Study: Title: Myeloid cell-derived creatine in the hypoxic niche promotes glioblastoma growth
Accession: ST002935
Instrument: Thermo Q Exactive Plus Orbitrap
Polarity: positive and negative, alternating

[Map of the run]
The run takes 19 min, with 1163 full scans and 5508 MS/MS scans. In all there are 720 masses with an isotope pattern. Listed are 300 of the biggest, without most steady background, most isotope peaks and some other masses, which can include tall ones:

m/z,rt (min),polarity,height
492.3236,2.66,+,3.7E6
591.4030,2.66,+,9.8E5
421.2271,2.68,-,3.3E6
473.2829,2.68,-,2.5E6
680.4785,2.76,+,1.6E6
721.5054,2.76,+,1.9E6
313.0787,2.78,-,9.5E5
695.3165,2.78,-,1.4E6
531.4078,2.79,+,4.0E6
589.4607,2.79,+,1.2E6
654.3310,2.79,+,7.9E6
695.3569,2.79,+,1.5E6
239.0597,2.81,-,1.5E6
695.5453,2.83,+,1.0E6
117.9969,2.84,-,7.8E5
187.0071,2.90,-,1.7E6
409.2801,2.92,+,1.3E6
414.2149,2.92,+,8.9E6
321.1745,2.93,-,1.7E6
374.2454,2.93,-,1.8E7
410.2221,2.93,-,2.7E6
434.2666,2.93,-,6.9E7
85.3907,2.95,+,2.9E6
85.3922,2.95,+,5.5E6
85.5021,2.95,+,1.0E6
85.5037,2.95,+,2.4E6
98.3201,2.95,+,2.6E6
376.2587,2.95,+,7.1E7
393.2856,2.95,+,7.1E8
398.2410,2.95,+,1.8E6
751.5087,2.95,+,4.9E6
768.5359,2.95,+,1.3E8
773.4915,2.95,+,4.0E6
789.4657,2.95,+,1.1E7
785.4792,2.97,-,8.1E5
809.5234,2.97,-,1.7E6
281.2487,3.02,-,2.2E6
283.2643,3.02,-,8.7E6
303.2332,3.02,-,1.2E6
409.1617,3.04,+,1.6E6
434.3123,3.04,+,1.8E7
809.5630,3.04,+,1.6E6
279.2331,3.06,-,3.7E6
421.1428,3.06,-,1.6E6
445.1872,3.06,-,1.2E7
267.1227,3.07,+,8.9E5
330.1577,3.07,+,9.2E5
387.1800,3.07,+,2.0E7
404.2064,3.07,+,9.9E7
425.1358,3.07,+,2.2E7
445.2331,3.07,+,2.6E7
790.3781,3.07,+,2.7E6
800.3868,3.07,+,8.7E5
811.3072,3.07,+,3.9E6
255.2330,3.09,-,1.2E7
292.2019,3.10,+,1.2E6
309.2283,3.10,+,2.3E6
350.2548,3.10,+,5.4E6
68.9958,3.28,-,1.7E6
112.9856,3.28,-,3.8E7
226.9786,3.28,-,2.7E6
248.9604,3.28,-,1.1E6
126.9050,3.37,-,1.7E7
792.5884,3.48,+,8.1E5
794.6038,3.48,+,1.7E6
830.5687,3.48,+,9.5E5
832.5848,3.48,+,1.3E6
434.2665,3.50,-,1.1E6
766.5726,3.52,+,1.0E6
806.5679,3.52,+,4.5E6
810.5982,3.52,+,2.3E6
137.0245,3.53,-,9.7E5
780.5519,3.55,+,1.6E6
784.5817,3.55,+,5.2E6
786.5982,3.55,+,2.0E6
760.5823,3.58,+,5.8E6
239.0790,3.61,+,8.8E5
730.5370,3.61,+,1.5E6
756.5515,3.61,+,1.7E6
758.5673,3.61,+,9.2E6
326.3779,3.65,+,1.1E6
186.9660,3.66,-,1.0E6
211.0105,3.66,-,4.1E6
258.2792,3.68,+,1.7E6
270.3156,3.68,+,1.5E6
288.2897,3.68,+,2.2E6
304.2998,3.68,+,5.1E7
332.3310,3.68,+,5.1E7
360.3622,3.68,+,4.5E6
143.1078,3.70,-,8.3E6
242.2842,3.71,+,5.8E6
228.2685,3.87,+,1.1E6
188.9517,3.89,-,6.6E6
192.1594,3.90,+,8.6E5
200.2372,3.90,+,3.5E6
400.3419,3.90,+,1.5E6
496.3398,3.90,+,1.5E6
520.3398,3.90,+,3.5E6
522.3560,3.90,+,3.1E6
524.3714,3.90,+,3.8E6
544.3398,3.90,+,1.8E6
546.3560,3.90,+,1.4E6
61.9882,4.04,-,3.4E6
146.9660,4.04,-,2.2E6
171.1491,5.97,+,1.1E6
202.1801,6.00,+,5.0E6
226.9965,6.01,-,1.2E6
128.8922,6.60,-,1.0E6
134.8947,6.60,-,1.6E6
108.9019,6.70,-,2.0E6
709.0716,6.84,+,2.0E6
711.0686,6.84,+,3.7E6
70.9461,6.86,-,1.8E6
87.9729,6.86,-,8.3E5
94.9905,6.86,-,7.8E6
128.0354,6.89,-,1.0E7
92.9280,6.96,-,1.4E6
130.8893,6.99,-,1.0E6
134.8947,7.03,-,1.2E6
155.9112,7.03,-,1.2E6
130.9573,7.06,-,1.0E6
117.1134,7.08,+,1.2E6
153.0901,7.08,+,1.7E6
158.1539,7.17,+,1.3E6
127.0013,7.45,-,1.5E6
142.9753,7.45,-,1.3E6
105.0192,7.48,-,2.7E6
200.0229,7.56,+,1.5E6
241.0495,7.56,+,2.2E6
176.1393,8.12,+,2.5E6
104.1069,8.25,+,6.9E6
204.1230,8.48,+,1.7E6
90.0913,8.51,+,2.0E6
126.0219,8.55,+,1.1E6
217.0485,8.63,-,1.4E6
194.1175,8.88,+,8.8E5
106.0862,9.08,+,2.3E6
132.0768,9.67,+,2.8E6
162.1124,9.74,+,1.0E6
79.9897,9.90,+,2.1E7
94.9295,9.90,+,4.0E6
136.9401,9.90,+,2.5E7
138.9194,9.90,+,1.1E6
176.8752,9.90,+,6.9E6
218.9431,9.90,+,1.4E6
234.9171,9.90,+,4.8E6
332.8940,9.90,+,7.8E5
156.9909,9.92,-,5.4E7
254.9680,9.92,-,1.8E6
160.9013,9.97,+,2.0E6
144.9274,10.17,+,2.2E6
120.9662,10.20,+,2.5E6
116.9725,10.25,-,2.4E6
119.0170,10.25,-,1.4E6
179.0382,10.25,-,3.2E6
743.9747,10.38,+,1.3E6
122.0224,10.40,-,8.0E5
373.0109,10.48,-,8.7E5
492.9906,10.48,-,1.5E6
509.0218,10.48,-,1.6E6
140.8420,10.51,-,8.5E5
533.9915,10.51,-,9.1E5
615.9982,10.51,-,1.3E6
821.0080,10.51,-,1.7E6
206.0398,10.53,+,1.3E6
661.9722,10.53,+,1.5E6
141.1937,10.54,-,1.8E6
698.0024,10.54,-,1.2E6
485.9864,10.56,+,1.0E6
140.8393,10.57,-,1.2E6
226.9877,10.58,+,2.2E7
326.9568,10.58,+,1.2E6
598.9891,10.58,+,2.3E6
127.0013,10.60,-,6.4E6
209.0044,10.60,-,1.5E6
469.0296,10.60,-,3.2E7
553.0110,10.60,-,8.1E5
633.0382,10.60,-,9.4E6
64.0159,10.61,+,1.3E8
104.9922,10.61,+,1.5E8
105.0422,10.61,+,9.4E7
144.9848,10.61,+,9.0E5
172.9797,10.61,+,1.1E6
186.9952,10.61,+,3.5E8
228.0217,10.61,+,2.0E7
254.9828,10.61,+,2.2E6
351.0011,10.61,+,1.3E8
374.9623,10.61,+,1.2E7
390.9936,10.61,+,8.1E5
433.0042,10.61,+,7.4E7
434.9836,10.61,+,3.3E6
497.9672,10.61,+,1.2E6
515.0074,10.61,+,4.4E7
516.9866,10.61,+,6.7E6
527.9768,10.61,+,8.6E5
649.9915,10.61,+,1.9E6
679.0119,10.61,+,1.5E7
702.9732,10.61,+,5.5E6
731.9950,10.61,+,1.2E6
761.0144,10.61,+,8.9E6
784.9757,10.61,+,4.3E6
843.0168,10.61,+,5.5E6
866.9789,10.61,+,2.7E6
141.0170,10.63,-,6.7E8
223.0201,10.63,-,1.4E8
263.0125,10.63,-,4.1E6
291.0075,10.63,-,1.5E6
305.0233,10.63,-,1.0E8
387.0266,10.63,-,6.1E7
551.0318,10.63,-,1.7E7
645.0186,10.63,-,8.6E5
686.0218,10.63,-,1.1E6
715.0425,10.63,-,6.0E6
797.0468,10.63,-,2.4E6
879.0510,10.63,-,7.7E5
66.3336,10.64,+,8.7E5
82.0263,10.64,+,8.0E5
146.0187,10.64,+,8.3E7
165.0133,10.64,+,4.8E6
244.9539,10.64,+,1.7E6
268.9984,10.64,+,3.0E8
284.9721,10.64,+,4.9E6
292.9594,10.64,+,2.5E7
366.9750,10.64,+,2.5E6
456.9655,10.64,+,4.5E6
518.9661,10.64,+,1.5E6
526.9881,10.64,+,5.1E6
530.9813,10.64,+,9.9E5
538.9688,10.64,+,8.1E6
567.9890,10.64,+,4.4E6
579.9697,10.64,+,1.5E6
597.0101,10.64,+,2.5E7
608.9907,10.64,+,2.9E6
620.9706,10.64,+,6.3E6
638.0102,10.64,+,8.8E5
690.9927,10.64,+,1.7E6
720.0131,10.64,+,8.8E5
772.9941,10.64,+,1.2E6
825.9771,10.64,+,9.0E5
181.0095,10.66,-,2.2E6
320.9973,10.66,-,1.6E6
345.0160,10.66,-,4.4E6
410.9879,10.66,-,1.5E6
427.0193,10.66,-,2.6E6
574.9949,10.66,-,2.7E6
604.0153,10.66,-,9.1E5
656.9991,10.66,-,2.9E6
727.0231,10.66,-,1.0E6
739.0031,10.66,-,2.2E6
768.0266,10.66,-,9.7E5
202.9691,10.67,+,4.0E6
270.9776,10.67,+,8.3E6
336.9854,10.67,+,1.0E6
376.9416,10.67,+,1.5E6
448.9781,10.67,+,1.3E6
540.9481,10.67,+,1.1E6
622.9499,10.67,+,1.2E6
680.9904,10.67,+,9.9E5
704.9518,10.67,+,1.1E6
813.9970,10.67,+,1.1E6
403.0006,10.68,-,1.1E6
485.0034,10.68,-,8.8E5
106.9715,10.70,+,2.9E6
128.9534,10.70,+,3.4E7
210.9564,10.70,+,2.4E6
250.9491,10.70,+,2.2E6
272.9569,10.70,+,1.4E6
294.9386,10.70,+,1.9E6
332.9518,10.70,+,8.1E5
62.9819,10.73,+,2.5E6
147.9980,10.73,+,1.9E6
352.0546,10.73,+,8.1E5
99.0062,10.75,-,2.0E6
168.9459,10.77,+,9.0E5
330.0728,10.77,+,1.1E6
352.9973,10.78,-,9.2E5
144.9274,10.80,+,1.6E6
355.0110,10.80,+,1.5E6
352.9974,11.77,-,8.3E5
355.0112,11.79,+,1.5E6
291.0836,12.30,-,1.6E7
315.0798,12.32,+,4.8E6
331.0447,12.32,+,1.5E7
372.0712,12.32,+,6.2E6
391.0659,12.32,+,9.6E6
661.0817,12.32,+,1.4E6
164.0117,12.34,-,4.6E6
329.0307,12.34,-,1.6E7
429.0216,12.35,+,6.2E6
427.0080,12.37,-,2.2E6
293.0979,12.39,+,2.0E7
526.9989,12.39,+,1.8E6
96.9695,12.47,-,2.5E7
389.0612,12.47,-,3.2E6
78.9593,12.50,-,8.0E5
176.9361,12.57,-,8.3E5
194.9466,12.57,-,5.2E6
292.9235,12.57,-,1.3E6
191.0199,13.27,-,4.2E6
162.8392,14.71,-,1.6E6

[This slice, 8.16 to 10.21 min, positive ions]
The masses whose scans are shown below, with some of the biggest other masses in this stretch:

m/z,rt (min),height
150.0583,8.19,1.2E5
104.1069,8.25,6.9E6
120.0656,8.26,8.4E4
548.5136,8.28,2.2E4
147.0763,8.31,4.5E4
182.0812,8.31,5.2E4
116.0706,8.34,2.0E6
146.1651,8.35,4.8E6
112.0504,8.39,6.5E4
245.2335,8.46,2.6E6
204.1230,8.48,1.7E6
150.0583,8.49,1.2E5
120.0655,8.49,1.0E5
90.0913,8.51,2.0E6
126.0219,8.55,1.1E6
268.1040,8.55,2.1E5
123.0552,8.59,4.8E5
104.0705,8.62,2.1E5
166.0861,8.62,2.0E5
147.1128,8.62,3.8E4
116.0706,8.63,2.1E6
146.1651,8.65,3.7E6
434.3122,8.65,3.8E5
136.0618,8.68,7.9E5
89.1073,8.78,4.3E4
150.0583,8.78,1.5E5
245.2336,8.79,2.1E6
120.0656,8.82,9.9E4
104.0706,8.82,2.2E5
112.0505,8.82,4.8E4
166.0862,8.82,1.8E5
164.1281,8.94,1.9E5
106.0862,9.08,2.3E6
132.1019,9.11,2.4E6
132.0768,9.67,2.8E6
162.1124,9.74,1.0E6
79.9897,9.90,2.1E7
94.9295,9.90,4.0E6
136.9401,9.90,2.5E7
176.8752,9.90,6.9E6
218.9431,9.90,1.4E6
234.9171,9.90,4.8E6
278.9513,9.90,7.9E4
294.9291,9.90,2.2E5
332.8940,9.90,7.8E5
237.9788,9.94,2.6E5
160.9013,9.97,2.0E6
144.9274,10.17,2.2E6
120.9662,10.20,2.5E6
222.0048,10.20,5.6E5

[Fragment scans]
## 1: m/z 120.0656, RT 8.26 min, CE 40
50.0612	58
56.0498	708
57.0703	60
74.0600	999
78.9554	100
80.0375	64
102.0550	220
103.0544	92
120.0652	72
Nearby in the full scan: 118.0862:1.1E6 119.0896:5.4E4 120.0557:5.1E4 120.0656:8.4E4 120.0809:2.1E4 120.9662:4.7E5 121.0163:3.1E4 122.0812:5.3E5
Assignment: Ion C4H10NO3+, likely [M+H]+ of C4H9NO3; structure open. Likely class: Carboxylic acids and derivatives.
Ranked candidates for C4H9NO3 [M+H]+: threonine, CC(O)C(N)C(=O)O: 0.16; not listed: 0.84
Annotated peaks: 56.0498 C3H6N+ (loss of CH2O2 + H2O); 74.0600 C3H8NO+ (loss of CH2O2); 102.0550 C4H8NO2+ (loss of H2O); 120.0652 C4H10NO3+ (precursor)

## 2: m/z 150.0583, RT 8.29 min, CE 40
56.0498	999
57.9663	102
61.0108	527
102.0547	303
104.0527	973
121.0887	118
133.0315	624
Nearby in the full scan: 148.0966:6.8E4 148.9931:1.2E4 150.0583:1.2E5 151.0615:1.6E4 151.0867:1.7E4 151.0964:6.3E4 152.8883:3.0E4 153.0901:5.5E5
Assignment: Putatively Methionine (C5H11NO2S, [M+H]+): CSCCC(N)C(=O)O.
Annotated peaks: 56.0498 C3H6N+ (loss of C2H6O2S); 61.0108 C2H5S+ (loss of C3H7NO2); 102.0547 C4H8NO2+ (loss of CH4S); 104.0527 C4H10NS+ (loss of CH2O2); 133.0315 C5H9O2S+ (loss of NH3)

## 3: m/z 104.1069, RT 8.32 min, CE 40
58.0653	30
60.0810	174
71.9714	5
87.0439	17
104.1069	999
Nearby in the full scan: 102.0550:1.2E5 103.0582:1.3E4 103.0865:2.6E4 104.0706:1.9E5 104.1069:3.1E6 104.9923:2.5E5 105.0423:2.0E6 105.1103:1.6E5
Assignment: [M]+ of C5H14NO; a weak lead is Choline, C[N+](C)(C)CCO or something close to it. Likely class: Organonitrogen compounds.
Ranked candidates for C5H14NO [M]+: Choline, C[N+](C)(C)CCO: 0.46; not listed: 0.54
Annotated peaks: 58.0653 C3H8N+ (loss of C2H6O); 60.0810 C3H10N+ (loss of C2H4O); 104.1069 C5H14NO+ (precursor)

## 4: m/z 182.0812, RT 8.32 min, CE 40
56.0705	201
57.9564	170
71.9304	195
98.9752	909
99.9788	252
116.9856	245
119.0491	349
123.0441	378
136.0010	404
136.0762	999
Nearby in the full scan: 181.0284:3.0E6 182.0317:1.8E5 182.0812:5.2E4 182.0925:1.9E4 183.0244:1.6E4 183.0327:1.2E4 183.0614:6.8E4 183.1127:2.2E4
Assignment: Ion C9H12NO3+, likely [M+H]+ of C9H11NO3; structure open. Much of the strong signal is not assigned to this ion. The spectrum may be mixed.

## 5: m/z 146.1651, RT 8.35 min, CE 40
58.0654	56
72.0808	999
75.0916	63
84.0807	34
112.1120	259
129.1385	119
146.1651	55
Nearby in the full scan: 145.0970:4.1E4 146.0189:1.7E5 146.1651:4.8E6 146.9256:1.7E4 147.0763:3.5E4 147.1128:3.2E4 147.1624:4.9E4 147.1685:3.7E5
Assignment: Putatively spermidine (C7H19N3, [M+H]+): NCCCCNCCCN.
Annotated peaks: 58.0654 C3H8N+ (loss of C4H12N2); 72.0808 C4H10N+ (piece *CCCCN); 75.0916 C3H11N2+ (loss of C4H9N); 129.1385 C7H17N2+ (loss of NH3); 146.1651 C7H20N3+ (precursor)

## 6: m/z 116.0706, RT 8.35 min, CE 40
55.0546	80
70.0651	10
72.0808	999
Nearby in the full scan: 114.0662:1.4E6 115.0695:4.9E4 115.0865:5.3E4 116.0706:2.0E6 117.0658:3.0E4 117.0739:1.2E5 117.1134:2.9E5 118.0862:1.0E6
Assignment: Ion formula C5H10NO2+; adduct and structure open.
Annotated peaks: 55.0546 C4H7+ (loss of CH3NO2); 72.0808 C4H10N+ (loss of CO2)

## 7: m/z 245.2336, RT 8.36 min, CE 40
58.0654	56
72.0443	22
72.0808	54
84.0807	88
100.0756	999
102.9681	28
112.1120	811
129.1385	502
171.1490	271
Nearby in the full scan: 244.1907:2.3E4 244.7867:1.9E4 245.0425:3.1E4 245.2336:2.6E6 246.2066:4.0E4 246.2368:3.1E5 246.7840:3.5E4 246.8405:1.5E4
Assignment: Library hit: N1-acetylspermine; C12H28N4O; [M+H]+; CC(=O)NCCCNCCCCNCCCN.
Annotated peaks: 58.0654 C3H8N+ (loss of C9H21N3O); 72.0443 C3H6NO+ (loss of C9H23N3); 84.0807 C5H10N+ (loss of C7H19N3O); 100.0756 C5H10NO+ (piece *CCCNC(C)=O); 112.1120 C7H14N+ (loss of C5H15N3O); 129.1385 C7H17N2+ (piece *CCCCNCCCN); 171.1490 C9H19N2O+ (piece *CCCCNCCCNC(C)=O)

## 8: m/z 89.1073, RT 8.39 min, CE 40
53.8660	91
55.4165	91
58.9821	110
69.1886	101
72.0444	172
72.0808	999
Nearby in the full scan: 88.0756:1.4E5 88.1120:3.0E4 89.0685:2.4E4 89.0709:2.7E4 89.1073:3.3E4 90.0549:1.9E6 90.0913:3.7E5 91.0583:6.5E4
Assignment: Ion C4H13N2+, likely [M+H]+ of C4H12N2; structure open. Likely class: Organonitrogen compounds. The spectrum may be mixed.
Ranked candidates for C4H12N2 [M+H]+: Putrescine, NCCCCN: 0.36; 1,1-Dimethylethylenediamine, CN(C)CCN: 0.03; not listed: 0.61
Annotated peaks: 72.0808 C4H10N+ (loss of NH3)

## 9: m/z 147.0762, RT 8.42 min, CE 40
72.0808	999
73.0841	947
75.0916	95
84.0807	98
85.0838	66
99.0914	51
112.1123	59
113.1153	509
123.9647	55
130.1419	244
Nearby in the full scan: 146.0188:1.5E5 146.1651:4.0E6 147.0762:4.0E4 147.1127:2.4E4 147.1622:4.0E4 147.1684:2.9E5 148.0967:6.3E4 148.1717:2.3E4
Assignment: [M+H]+ of C5H10N2O3; best candidate, uncertain: Glutamine, NC(=O)CCC(N)C(=O)O. Much of the strong signal is not assigned to this ion. The spectrum may be mixed.

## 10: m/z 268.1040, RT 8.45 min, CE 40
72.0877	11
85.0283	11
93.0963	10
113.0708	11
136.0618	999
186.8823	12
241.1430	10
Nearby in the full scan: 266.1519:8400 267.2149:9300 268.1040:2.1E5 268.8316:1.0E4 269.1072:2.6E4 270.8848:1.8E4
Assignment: Ion formula C10H14N5O4+; adduct and structure open.
Ranked candidates for C10H13N5O4 [M+H]+: 2-(hydroxymethyl)-5-(2-imino-1H-purin-9-yl)oxolane-3,4-diol, N=c1nc2c(c[nH]1)ncn2C1OC(CO)C(O)C1O: 0.14; Adenosine, Nc1ncnc2c1ncn2C1OC(CO)C(O)C1O: 0.08; 2-(6-aminopurin-9-yl)oxane-3,4,5-triol, Nc1ncnc2c1ncn2C1OCC(O)C(O)C1O: 0.05; not listed: 0.73
Annotated peaks: 136.0618 C5H6N5+ (loss of C5H8O4)

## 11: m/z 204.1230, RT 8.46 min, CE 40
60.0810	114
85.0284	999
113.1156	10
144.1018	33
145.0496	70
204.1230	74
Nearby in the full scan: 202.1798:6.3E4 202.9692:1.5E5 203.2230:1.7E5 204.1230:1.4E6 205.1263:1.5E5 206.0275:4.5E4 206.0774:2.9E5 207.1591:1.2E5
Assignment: Ion formula C9H18NO4+; adduct and structure open.
Annotated peaks: 60.0810 C3H10N+ (loss of C6H8O4); 85.0284 C4H5O2+ (loss of C5H13NO2); 145.0496 C6H9O4+ (loss of C3H9N); 204.1230 C9H18NO4+ (precursor)

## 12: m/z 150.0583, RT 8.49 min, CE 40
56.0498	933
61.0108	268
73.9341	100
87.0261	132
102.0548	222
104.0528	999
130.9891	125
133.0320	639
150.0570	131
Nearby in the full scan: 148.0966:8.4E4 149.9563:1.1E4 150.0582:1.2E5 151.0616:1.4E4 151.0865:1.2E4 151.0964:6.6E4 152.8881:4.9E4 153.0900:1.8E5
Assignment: Level 2: Methionine | C5H11NO2S | [M+H]+ | CSCCC(N)C(=O)O.
Annotated peaks: 56.0498 C3H6N+ (loss of C2H6O2S); 61.0108 C2H5S+ (loss of C3H7NO2); 87.0261 C4H7S+ (loss of CH5NO2); 102.0548 C4H8NO2+ (loss of CH4S); 104.0528 C4H10NS+ (loss of CH2O2); 133.0320 C5H9O2S+ (loss of NH3); 150.0570 C5H12NO2S+ (precursor)

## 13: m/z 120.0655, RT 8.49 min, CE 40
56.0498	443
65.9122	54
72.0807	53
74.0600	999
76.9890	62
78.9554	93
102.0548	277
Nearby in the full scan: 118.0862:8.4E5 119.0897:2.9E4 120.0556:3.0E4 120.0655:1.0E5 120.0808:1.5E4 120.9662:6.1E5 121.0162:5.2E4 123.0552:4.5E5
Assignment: Ion C4H10NO3+, likely [M+H]+ of C4H9NO3; structure open.
Ranked candidates for C4H9NO3 [M+H]+: threonine, CC(O)C(N)C(=O)O: 0.16; not listed: 0.84
Annotated peaks: 56.0498 C3H6N+ (loss of CH2O2 + H2O); 74.0600 C3H8NO+ (loss of CH2O2); 102.0548 C4H8NO2+ (loss of H2O)

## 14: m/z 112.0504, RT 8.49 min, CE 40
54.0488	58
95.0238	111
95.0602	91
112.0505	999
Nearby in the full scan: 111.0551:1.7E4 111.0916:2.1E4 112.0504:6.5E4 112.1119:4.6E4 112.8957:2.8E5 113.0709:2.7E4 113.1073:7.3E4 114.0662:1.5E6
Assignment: Ion C4H6N3O+, likely [M+H]+ of C4H5N3O; structure open. The spectrum may be mixed.

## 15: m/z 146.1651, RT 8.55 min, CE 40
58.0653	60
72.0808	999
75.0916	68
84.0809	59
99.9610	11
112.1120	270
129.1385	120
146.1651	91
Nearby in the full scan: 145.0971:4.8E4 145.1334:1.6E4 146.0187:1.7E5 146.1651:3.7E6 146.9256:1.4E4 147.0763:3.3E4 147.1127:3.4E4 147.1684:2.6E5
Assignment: Neutral formula C7H19N3 ([M+H]+); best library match spermidine, SMILES NCCCCNCCCN.
Annotated peaks: 58.0653 C3H8N+ (loss of C4H12N2); 72.0808 C4H10N+ (piece *CCCCN); 75.0916 C3H11N2+ (loss of C4H9N); 129.1385 C7H17N2+ (loss of NH3); 146.1651 C7H20N3+ (precursor)

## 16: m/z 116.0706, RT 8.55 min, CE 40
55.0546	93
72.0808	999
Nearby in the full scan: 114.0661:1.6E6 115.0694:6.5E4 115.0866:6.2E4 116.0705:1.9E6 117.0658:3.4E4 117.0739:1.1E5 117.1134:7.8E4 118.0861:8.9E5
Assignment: Ion formula C5H10NO2+; adduct and structure open.
Annotated peaks: 55.0546 C4H7+ (loss of CH3NO2); 72.0808 C4H10N+ (loss of CO2)

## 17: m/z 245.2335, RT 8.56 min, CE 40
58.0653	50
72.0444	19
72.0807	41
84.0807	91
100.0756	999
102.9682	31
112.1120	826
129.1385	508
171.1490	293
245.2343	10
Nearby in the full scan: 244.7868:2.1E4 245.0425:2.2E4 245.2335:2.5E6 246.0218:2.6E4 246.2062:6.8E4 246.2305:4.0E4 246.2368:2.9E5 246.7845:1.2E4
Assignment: C12H28N4O, seen as [M+H]+. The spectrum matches N1-acetylspermine, CC(=O)NCCCNCCCCNCCCN (MSI level 2).
Annotated peaks: 58.0653 C3H8N+ (loss of C9H21N3O); 72.0444 C3H6NO+ (loss of C9H23N3); 84.0807 C5H10N+ (loss of C7H19N3O); 100.0756 C5H10NO+ (piece *CCCNC(C)=O); 112.1120 C7H14N+ (loss of C5H15N3O); 129.1385 C7H17N2+ (piece *CCCCNCCCN); 171.1490 C9H19N2O+ (piece *CCCCNCCCNC(C)=O); 245.2343 C12H29N4O+ (precursor)

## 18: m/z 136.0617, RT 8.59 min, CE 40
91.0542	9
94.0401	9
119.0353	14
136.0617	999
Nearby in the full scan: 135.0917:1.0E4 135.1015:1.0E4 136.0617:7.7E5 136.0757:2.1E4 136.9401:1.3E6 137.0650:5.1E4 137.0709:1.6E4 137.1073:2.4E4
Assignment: Ion formula C5H6N5+; adduct and structure open.
Annotated peaks: 94.0401 C4H4N3+ (loss of CH2N2); 119.0353 C5H3N4+ (loss of NH3); 136.0617 C5H6N5+ (precursor)

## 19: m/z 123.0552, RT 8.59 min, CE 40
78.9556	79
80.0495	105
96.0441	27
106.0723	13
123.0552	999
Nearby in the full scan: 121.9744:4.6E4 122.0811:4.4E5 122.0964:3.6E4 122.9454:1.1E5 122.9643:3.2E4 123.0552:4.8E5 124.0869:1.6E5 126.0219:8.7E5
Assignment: Ion C6H7N2O+, likely [M+H]+ of C6H6N2O; structure open.
Annotated peaks: 80.0495 C5H6N+ (loss of HNCO); 96.0441 C5H6NO+ (loss of HCN); 123.0552 C6H7N2O+ (precursor)

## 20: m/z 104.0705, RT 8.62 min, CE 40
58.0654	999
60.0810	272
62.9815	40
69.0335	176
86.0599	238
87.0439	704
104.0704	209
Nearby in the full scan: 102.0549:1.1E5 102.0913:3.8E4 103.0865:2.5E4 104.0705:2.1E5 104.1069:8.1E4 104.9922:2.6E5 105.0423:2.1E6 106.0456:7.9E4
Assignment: Ion C4H10NO2+, likely [M+H]+ of C4H9NO2; structure open.
Annotated peaks: 58.0654 C3H8N+ (loss of CH2O2); 60.0810 C3H10N+ (loss of CO2); 69.0335 C4H5O+ (loss of H2O + NH3); 86.0599 C4H8NO+ (loss of H2O); 87.0439 C4H7O2+ (loss of NH3); 104.0704 C4H10NO2+ (precursor)

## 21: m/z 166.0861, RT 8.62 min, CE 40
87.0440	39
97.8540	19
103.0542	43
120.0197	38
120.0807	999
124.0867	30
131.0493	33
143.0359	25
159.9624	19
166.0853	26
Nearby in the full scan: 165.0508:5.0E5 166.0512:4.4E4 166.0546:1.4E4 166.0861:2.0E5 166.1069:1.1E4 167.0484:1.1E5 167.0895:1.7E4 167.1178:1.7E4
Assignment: [M+H]+ of C9H11NO2: Phenylalanine, NC(Cc1ccccc1)C(=O)O.
Ranked candidates for C9H11NO2 [M+H]+: Phenylalanine, NC(Cc1ccccc1)C(=O)O: 0.93; not listed: 0.07
Annotated peaks: 103.0542 C8H7+ (loss of CH5NO2); 120.0807 C8H10N+ phenylalanine immonium; 166.0853 C9H12NO2+ (precursor)

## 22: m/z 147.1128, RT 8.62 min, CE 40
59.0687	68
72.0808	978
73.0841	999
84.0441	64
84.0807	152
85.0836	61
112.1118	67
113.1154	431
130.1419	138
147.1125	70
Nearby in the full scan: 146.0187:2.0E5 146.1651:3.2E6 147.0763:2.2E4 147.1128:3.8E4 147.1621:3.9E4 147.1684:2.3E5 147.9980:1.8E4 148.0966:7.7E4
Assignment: Ion formula C6H15N2O2+; adduct and structure open. Much of the strong signal is not assigned to this ion. The spectrum may be mixed.

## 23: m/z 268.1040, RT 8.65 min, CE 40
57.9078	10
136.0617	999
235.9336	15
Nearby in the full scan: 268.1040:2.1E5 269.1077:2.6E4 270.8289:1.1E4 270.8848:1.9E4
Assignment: Ion formula C10H14N5O4+; adduct and structure open.
Ranked candidates for C10H13N5O4 [M+H]+: 2-(hydroxymethyl)-5-(2-imino-1H-purin-9-yl)oxolane-3,4-diol, N=c1nc2c(c[nH]1)ncn2C1OC(CO)C(O)C1O: 0.14; Adenosine, Nc1ncnc2c1ncn2C1OC(CO)C(O)C1O: 0.08; 2-(6-aminopurin-9-yl)oxane-3,4,5-triol, Nc1ncnc2c1ncn2C1OCC(O)C(O)C1O: 0.04; not listed: 0.74
Annotated peaks: 136.0617 C5H6N5+ (loss of C5H8O4)

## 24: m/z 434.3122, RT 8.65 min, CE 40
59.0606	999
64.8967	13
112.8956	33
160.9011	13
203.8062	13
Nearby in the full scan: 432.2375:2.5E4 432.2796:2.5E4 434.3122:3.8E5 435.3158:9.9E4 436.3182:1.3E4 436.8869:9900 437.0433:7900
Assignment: By mass alone: 59.0606 C2H7N2+. Candidate ion formulas, none certain: C23H40N5O3+, score 0.49. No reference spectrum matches.

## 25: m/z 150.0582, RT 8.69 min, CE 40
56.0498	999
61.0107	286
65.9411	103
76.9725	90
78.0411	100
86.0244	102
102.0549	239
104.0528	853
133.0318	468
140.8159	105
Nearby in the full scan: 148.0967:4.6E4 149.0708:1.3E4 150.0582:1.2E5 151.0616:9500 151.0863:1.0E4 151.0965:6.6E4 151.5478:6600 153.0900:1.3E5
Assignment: Methionine, C5H11NO2S, [M+H]+, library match (level 2). SMILES CSCCC(N)C(=O)O.
Annotated peaks: 56.0498 C3H6N+ (loss of C2H6O2S); 61.0107 C2H5S+ (loss of C3H7NO2); 102.0549 C4H8NO2+ (loss of CH4S); 104.0528 C4H10NS+ (loss of CH2O2); 133.0318 C5H9O2S+ (loss of NH3)

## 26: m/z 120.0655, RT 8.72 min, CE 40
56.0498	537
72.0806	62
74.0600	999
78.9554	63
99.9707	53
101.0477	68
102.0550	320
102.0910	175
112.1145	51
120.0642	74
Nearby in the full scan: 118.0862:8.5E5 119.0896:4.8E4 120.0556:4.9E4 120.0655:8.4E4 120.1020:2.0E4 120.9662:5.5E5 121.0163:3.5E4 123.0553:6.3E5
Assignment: Ion C4H10NO3+, likely [M+H]+ of C4H9NO3; structure open. Likely class: Carboxylic acids and derivatives.
Ranked candidates for C4H9NO3 [M+H]+: threonine, CC(O)C(N)C(=O)O: 0.16; not listed: 0.84
Annotated peaks: 56.0498 C3H6N+ (loss of CH2O2 + H2O); 74.0600 C3H8NO+ (loss of CH2O2); 102.0550 C4H8NO2+ (loss of H2O); 120.0642 C4H10NO3+ (precursor)

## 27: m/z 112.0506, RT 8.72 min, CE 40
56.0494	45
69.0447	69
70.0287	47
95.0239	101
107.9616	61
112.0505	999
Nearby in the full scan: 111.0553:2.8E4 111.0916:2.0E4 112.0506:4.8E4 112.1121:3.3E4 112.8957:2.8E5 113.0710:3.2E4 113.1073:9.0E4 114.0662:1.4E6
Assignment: Ion C4H6N3O+, likely [M+H]+ of C4H5N3O; structure open.
Ranked candidates for C4H5N3O [M+H]+: Cytosine, N=c1ccnc(O)[nH]1: 0.36; Imexon, NC1=NC(=O)N2CC12: 0.07; not listed: 0.57
Annotated peaks: 56.0494 C3H6N+ (loss of CN2O); 69.0447 C3H5N2+ (loss of HNCO); 70.0287 C3H4NO+ (loss of CH2N2); 95.0239 C4H3N2O+ (loss of NH3); 112.0505 C4H6N3O+ (precursor)

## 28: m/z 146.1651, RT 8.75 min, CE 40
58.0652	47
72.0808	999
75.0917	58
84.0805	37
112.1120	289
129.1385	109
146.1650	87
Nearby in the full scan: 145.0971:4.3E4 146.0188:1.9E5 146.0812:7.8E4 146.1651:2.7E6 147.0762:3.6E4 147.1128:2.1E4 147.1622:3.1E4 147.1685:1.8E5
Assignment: C7H19N3, seen as [M+H]+. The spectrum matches spermidine, NCCCCNCCCN (MSI level 2).
Annotated peaks: 58.0652 C3H8N+ (loss of C4H12N2); 72.0808 C4H10N+ (piece *CCCCN); 75.0917 C3H11N2+ (loss of C4H9N); 129.1385 C7H17N2+ (loss of NH3); 146.1650 C7H20N3+ (precursor)

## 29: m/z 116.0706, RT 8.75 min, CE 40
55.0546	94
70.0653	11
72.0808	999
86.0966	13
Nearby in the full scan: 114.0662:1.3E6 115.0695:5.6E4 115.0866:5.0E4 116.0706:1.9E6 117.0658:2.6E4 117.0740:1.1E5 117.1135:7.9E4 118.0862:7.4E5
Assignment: Ion formula C5H10NO2+; adduct and structure open.
Annotated peaks: 55.0546 C4H7+ (loss of CH3NO2); 72.0808 C4H10N+ (loss of CO2)

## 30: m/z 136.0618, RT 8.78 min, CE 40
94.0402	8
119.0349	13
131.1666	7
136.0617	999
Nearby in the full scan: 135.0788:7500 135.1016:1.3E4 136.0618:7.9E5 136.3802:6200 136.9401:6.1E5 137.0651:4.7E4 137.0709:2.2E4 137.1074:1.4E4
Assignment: Ion formula C5H6N5+; adduct and structure open.
Annotated peaks: 94.0402 C4H4N3+ (loss of CH2N2); 119.0349 C5H3N4+ (loss of NH3); 136.0617 C5H6N5+ (precursor)

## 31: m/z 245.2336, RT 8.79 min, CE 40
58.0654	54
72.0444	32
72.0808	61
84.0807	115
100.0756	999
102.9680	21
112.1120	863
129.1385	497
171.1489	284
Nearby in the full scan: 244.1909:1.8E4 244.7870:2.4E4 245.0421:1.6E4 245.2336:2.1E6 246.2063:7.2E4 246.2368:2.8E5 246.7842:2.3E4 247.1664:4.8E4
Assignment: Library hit: N1-acetylspermine; C12H28N4O; [M+H]+; C(C)(=O)NCCCNCCCCNCCCN.
Annotated peaks: 58.0654 C3H8N+ (loss of C9H21N3O); 72.0444 C3H6NO+ (loss of C9H23N3); 72.0808 C4H10N+ (loss of C8H19N3O); 84.0807 C5H10N+ (loss of C7H19N3O); 100.0756 C5H10NO+ (piece *CCCNC(C)=O); 112.1120 C7H14N+ (loss of C5H15N3O); 129.1385 C7H17N2+ (piece *CCCCNCCCN); 171.1489 C9H19N2O+ (piece *CCCCNCCCNC(C)=O)

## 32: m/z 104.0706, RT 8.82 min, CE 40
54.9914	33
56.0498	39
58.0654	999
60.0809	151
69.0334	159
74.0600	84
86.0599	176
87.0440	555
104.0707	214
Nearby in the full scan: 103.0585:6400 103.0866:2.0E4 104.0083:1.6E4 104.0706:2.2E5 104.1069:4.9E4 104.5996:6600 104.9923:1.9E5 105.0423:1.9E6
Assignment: Ion C4H10NO2+, likely [M+H]+ of C4H9NO2; structure open.
Annotated peaks: 58.0654 C3H8N+ (loss of CH2O2); 60.0809 C3H10N+ (loss of CO2); 69.0334 C4H5O+ (loss of H2O + NH3); 74.0600 C3H8NO+ (loss of CH2O); 86.0599 C4H8NO+ (loss of H2O); 87.0440 C4H7O2+ (loss of NH3); 104.0707 C4H10NO2+ (precursor)

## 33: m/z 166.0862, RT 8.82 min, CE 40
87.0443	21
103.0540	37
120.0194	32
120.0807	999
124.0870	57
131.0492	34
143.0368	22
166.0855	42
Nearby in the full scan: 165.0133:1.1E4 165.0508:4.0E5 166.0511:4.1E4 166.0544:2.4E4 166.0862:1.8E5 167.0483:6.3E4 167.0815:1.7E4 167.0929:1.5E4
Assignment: [M+H]+ of C9H11NO2: Phenylalanine, NC(Cc1ccccc1)C(=O)O.
Ranked candidates for C9H11NO2 [M+H]+: Phenylalanine, NC(Cc1ccccc1)C(=O)O: 0.93; not listed: 0.07
Annotated peaks: 120.0807 C8H10N+ phenylalanine immonium; 166.0855 C9H12NO2+ (precursor)

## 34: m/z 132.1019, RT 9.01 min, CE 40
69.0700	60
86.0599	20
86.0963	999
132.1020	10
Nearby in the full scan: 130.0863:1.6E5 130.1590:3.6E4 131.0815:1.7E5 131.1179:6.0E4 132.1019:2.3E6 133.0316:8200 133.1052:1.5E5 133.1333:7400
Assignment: [M+H]+ of C6H13NO2; a weak lead is Isoleucine, CCC(C)C(N)C(=O)O or something close to it.
Annotated peaks: 69.0700 C5H9+ (loss of CH5NO2); 86.0963 C5H12N+ (loss of CH2O2); 132.1020 C6H14NO2+ (precursor)

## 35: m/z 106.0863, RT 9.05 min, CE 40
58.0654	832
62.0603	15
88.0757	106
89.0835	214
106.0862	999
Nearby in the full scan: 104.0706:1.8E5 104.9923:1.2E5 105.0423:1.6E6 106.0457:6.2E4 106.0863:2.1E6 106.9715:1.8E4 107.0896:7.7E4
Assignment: Ion C4H12NO2+, likely [M+H]+ of C4H11NO2; structure open.
Ranked candidates for C4H11NO2 [M+H]+: 2-hydroxy-N,N-dimethylethanamine oxide, C[N+](C)([O-])CCO: 0.49; not listed: 0.51
Annotated peaks: 58.0654 C3H8N+ (loss of CH4O2); 88.0757 C4H10NO+ (loss of H2O); 106.0862 C4H12NO2+ (precursor)

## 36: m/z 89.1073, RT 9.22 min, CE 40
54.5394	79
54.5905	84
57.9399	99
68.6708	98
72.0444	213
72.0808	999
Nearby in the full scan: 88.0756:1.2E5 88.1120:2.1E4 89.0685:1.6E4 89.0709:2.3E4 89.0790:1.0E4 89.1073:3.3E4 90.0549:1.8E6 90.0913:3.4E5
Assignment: Ion C4H13N2+, likely [M+H]+ of C4H12N2; structure open. The spectrum may be mixed.
Ranked candidates for C4H12N2 [M+H]+: Putrescine, NCCCCN: 0.36; 1,1-Dimethylethylenediamine, CN(C)CCN: 0.03; not listed: 0.61
Annotated peaks: 72.0808 C4H10N+ (loss of NH3)

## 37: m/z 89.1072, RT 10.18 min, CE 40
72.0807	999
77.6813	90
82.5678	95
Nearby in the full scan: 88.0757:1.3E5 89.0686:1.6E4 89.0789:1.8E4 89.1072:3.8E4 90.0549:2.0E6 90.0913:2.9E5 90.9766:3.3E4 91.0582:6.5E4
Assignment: [M+H]+ of C4H12N2, probably Putrescine, NCCCCN. This scan alone may not settle the call.
Ranked candidates for C4H12N2 [M+H]+: Putrescine, NCCCCN: 0.85; not listed: 0.15
Annotated peaks: 72.0807 C4H10N+ (loss of NH3)

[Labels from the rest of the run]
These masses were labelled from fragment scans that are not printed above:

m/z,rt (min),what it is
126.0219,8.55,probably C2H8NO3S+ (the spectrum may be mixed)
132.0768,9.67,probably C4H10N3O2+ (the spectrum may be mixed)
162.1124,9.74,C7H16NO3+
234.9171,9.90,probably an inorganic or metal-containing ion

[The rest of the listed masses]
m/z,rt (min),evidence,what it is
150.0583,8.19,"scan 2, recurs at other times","putatively Methionine, C5H11NO2S [M+H]+ (perhaps background, or a peak's tail)"
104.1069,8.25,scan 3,"tentatively Choline or an isomer, C5H14NO [M]+"
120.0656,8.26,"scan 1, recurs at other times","probably C4H9NO3 [M+H]+ (perhaps background, or a peak's tail)"
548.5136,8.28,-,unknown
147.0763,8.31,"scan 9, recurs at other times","tentatively Glutamine, C5H10N2O3 [M+H]+ (the spectrum may be mixed) (perhaps background, or a peak's tail)"
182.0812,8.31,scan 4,probably C9H11NO3 [M+H]+ (the spectrum may be mixed)
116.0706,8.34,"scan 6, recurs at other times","C5H10NO2+ (perhaps background, or a peak's tail)"
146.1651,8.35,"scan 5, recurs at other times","putatively spermidine, C7H19N3 [M+H]+ (perhaps background, or a peak's tail)"
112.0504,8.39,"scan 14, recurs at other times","probably C4H5N3O [M+H]+ (the spectrum may be mixed) (perhaps background, or a peak's tail)"
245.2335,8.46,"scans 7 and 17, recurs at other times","putatively N1-acetylspermine, C12H28N4O [M+H]+ (perhaps background, or a peak's tail)"
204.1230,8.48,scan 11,C9H18NO4+
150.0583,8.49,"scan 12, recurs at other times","putatively Methionine, C5H11NO2S [M+H]+ (perhaps background, or a peak's tail)"
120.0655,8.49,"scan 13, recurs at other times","probably C4H9NO3 [M+H]+ (perhaps background, or a peak's tail)"
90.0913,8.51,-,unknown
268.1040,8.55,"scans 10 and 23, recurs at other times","C10H14N5O4+ (perhaps background, or a peak's tail)"
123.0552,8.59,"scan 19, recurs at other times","probably C6H6N2O [M+H]+ (perhaps background, or a peak's tail)"
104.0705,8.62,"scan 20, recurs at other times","probably C4H9NO2 [M+H]+ (perhaps background, or a peak's tail)"
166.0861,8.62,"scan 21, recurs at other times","Phenylalanine, C9H11NO2 [M+H]+ (perhaps background, or a peak's tail)"
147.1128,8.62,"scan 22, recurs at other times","probably C6H15N2O2+ (the spectrum may be mixed) (perhaps background, or a peak's tail)"
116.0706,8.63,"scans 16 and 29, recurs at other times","C5H10NO2+ (perhaps background, or a peak's tail)"
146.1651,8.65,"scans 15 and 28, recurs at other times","putatively spermidine, C7H19N3 [M+H]+ (perhaps background, or a peak's tail)"
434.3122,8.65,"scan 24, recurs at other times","unknown (perhaps background, or a peak's tail)"
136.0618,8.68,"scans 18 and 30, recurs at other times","C5H6N5+ (perhaps background, or a peak's tail)"
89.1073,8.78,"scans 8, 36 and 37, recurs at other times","likely Putrescine, C4H12N2 [M+H]+ (perhaps background, or a peak's tail)"
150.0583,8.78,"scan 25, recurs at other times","putatively Methionine, C5H11NO2S [M+H]+ (perhaps background, or a peak's tail)"
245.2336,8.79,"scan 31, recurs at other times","putatively N1-acetylspermine, C12H28N4O [M+H]+ (perhaps background, or a peak's tail)"
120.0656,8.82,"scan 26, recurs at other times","probably C4H9NO3 [M+H]+ (perhaps background, or a peak's tail)"
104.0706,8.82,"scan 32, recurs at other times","probably C4H9NO2 [M+H]+ (perhaps background, or a peak's tail)"
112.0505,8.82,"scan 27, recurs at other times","probably C4H5N3O [M+H]+ (perhaps background, or a peak's tail)"
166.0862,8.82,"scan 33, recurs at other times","Phenylalanine, C9H11NO2 [M+H]+ (perhaps background, or a peak's tail)"
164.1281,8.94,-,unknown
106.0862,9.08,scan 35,probably C4H11NO2 [M+H]+
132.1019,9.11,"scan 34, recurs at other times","tentatively Isoleucine or an isomer, C6H13NO2 [M+H]+ (perhaps background, or a peak's tail)"
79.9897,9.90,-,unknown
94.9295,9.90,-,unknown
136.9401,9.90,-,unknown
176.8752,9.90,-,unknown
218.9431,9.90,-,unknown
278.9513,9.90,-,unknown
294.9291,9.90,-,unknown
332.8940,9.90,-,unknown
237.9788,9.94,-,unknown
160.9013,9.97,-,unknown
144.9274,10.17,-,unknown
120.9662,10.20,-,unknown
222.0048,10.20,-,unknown